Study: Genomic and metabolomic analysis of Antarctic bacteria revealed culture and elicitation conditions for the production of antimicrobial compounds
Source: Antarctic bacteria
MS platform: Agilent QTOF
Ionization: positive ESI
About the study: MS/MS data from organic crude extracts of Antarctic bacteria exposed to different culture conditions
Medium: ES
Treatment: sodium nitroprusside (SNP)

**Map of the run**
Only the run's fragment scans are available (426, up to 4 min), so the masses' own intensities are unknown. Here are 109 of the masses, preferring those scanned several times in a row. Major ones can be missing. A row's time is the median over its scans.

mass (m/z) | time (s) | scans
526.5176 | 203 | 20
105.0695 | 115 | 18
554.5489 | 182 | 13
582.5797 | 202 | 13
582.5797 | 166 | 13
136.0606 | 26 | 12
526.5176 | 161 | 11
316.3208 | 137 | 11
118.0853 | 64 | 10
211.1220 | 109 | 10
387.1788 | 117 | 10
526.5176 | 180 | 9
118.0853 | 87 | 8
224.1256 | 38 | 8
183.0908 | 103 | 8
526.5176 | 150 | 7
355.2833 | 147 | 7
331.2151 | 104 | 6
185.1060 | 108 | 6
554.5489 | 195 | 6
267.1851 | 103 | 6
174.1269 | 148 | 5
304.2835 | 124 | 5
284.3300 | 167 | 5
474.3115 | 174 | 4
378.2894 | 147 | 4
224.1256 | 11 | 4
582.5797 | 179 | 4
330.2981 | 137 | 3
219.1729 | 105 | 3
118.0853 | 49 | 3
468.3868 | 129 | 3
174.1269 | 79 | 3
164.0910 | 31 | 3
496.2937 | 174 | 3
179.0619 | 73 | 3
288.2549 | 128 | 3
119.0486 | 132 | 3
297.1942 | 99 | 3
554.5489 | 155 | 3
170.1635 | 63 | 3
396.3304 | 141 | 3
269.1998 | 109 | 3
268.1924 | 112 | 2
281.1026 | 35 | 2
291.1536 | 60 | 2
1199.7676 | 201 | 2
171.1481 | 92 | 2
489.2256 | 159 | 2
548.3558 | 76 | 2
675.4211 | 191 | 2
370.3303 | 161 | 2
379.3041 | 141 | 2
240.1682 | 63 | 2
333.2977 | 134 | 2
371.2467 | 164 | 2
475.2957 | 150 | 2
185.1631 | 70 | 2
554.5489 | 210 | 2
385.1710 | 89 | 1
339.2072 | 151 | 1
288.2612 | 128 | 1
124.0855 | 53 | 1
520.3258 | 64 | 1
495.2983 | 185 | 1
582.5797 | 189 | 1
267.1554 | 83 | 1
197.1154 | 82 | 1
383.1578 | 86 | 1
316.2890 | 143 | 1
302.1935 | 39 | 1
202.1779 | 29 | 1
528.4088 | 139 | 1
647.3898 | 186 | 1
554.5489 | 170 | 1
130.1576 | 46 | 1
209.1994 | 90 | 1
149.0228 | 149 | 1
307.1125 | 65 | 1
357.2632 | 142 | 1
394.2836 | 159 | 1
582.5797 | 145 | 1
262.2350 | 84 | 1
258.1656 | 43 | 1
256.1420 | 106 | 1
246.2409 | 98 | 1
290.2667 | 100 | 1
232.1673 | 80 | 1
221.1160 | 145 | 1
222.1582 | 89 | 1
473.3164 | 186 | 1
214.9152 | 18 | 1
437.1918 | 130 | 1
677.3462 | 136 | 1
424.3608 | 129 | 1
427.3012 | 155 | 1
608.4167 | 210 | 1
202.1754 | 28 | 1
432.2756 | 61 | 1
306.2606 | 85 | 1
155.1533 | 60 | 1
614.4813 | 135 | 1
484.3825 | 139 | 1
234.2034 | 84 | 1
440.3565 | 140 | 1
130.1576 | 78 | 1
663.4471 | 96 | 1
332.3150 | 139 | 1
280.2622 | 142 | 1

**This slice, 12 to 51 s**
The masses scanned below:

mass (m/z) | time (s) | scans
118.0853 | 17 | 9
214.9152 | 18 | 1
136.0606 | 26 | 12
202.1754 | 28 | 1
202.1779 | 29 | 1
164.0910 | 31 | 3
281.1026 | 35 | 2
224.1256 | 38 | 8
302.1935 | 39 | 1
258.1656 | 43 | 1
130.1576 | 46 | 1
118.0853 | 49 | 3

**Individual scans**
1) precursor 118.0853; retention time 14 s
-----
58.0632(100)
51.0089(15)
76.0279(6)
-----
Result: Best ion formula, uncertain: C5H12NO2+. Much of the strong signal is not assigned to this ion.

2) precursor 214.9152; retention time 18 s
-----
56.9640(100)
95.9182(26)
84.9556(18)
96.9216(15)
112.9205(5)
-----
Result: Reads as inorganic or metal-containing ion.

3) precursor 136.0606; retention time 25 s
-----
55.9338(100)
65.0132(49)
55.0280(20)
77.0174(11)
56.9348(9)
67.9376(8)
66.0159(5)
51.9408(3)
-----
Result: Best ion formula, uncertain: C5H6N5+. Much of the strong signal is not assigned to this ion.

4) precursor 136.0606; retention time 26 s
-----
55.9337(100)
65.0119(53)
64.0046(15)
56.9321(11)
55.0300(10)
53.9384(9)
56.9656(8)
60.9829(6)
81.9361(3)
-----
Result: Best ion formula, uncertain: C5H6N5+. Much of the strong signal is not assigned to this ion.

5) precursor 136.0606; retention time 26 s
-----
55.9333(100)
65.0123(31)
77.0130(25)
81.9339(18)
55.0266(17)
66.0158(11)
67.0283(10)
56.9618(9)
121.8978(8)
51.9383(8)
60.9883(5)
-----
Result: Best ion formula, uncertain: C5H6N5+. Much of the strong signal is not assigned to this ion.

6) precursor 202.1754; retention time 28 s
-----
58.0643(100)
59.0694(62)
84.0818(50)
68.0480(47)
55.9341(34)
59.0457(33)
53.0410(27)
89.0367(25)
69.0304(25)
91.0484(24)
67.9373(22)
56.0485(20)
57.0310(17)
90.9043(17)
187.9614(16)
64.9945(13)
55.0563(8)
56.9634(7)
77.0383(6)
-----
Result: Not annotated.

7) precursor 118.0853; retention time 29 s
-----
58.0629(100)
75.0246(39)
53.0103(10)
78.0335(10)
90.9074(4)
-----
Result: Best ion formula, uncertain: C5H12NO2+. Much of the strong signal is not assigned to this ion.

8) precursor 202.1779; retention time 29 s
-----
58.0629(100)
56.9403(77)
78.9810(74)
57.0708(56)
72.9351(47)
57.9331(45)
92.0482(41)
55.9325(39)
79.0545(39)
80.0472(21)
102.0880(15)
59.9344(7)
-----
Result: Best ion formula, uncertain: C11H24NO2+. A better scan would help confirm this. Much of the strong signal is not assigned to this ion.

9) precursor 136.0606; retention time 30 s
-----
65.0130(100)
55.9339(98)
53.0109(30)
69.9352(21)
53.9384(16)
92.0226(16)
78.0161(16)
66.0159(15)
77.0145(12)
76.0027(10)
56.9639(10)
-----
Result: Ion formula C5H6N5+; adduct and structure open. A better scan would help confirm this. Much of the strong signal is not assigned to this ion.

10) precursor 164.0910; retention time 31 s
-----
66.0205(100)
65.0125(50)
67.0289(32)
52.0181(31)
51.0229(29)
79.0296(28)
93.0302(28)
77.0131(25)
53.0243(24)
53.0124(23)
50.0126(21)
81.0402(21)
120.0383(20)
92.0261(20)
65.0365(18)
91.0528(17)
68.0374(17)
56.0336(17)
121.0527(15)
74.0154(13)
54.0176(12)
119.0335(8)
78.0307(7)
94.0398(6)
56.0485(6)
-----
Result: Likely 6-dimethylaminopurine, CN(C)c1ncnc2nc[nH]c12 (C7H9N5, [M+H]+).
Peak formulas, by exact mass:
51.0229 C4H3+
52.0181 C3H2N+
53.0124 C2HN2+
56.0485 C3H6N+
65.0125 C3HN2+ (C4H9N3 lost)
67.0289 C3H3N2+ (C4H7N3 lost)
77.0131 C4HN2+ (C3H9N3 lost)
79.0296 C4H3N2+ (C3H7N3 lost)
94.0398 C4H4N3+ (C3H6N2 lost)
119.0335 C5H3N4+ (C2H7N lost)
Chance of each structure for C7H9N5 [M+H]+:
6-dimethylaminopurine, CN(C)c1ncnc2nc[nH]c12 (0.84)
none of these (0.16)

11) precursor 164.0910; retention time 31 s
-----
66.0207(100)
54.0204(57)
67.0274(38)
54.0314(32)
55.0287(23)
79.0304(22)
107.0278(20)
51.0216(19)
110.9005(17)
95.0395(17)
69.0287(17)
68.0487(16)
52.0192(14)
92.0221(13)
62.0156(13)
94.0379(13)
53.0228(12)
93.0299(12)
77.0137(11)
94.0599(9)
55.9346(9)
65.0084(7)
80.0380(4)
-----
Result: [M+H]+ of C7H9N5; best candidate, uncertain: 6-dimethylaminopurine, CN(C)c1ncnc2nc[nH]c12. A better scan would help confirm this.
Peak formulas, by exact mass:
51.0216 C4H3+
52.0192 C3H2N+
55.0287 C2H3N2+
67.0274 C3H3N2+ (C4H7N3 lost)
68.0487 C4H6N+ (C3H4N4 lost)
77.0137 C4HN2+ (C3H9N3 lost)
79.0304 C4H3N2+ (C3H7N3 lost)
Chance of each structure for C7H9N5 [M+H]+:
6-dimethylaminopurine, CN(C)c1ncnc2nc[nH]c12 (0.63)
N,N-dimethylpurin-4-amine, CN(C)C12N=CN=CC1=NC=N2 (0.03)
none of these (0.34)

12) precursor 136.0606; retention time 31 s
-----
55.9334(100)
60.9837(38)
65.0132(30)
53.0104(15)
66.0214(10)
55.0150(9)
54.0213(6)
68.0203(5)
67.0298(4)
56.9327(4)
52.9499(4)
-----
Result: Best ion formula, uncertain: C5H6N5+. Much of the strong signal is not assigned to this ion.

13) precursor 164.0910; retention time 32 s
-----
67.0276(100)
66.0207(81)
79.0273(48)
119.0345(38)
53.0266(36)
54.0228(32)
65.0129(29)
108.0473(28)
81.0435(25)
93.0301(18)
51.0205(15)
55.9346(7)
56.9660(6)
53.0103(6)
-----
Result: [M+H]+ of C7H9N5; best candidate, uncertain: 6-dimethylaminopurine, CN(C)c1ncnc2nc[nH]c12.
Peak formulas, by exact mass:
65.0129 C3HN2+ (C4H9N3 lost)
67.0276 C3H3N2+ (C4H7N3 lost)
79.0273 C4H3N2+ (C3H7N3 lost)
81.0435 C4H5N2+ (C3H5N3 lost)
119.0345 C5H3N4+ (C2H7N lost)
Chance of each structure for C7H9N5 [M+H]+:
6-dimethylaminopurine, CN(C)c1ncnc2nc[nH]c12 (0.68)
none of these (0.32)

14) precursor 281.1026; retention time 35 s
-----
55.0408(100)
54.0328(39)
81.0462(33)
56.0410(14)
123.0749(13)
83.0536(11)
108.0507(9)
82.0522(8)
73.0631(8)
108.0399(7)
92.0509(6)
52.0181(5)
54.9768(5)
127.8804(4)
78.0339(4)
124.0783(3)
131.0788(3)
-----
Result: [2M+Na]+ of C9H7N; best candidate, uncertain: Quinoline, c1ccc2ncccc2c1. Another ion of the same compound would help confirm this.
Peak formulas, by exact mass:
52.0181 C3H2N+

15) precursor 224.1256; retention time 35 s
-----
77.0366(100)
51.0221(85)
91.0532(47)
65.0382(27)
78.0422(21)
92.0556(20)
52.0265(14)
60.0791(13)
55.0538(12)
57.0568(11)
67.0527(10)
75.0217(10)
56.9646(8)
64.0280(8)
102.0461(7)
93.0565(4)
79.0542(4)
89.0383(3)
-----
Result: Best ion formula, uncertain: C12H18NO3+. A better scan would help confirm this.
Peak formulas, by exact mass:
51.0221 C4H3+
55.0538 C4H7+
60.0791 C3H10N+
65.0382 C5H5+
67.0527 C5H7+
91.0532 C7H7+

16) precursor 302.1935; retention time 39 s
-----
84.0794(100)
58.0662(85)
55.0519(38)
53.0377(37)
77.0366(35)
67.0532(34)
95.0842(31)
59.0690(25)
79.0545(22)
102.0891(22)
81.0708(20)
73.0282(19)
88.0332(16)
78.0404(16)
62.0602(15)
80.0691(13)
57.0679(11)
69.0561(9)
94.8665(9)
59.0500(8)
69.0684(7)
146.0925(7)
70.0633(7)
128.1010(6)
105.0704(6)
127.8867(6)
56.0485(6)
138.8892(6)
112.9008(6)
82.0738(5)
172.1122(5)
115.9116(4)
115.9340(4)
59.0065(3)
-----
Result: Likely formula C15H27NO5 ([M+H]+, ion C15H28NO5+).
Peak formulas, by exact mass:
53.0377 C4H5+
56.0485 C3H6N+
58.0662 C3H8N+
59.0500 C3H7O+
62.0602 C2H8NO+
67.0532 C5H7+
69.0684 C5H9+
70.0633 C4H8N+
73.0282 C3H5O2+
79.0545 C6H7+
81.0708 C6H9+
84.0794 C5H10N+
95.0842 C7H11+
105.0704 C8H9+
172.1122 C12H14N+
Chance of each structure for C15H27NO5 [M+H]+:
CC1(C)CC(OC(=O)CCC(=O)O)CC(C)(C)N1CCO (0.11)
CC1(C)CC(O)CC(C)(C)N1CCOC(=O)CCC(=O)O (0.04)
none of these (0.85)

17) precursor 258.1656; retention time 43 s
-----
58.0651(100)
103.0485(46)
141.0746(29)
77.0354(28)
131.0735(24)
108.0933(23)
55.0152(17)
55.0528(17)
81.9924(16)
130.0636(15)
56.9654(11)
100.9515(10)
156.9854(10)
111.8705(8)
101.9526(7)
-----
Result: Low-mass fragments fit 58.0651 C3H8N+, 55.0528 C4H7+.

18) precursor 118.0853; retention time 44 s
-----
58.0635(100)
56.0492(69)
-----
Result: Ion formula C5H12NO2+; adduct and structure open.
Peak formulas, by exact mass:
56.0492 C3H6N+ (C2H6O2 lost)
58.0635 C3H8N+ (C2H4O2 lost)

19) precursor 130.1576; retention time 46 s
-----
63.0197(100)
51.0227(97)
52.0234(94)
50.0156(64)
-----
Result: Best ion formula, uncertain: C8H20N+. A better scan would help confirm this. Much of the strong signal is not assigned to this ion.

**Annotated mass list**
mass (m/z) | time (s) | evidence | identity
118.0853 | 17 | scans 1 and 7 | tentatively C5H12NO2+ (the spectrum may be mixed)
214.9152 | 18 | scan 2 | probably an inorganic or metal-containing ion
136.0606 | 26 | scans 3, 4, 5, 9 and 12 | tentatively C5H6N5+ (the spectrum may be mixed)
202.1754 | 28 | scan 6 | not assigned
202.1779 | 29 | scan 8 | tentatively C11H24NO2+ (the spectrum may be mixed)
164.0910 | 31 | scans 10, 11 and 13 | likely 6-dimethylaminopurine, C7H9N5 [M+H]+
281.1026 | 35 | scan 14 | tentatively Quinoline, C9H7N [2M+Na]+
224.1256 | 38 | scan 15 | tentatively C12H18NO3+
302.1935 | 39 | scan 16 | probably C15H27NO5 [M+H]+
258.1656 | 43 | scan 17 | not assigned
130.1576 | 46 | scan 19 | tentatively C8H20N+ (the spectrum may be mixed)
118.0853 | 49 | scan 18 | C5H12NO2+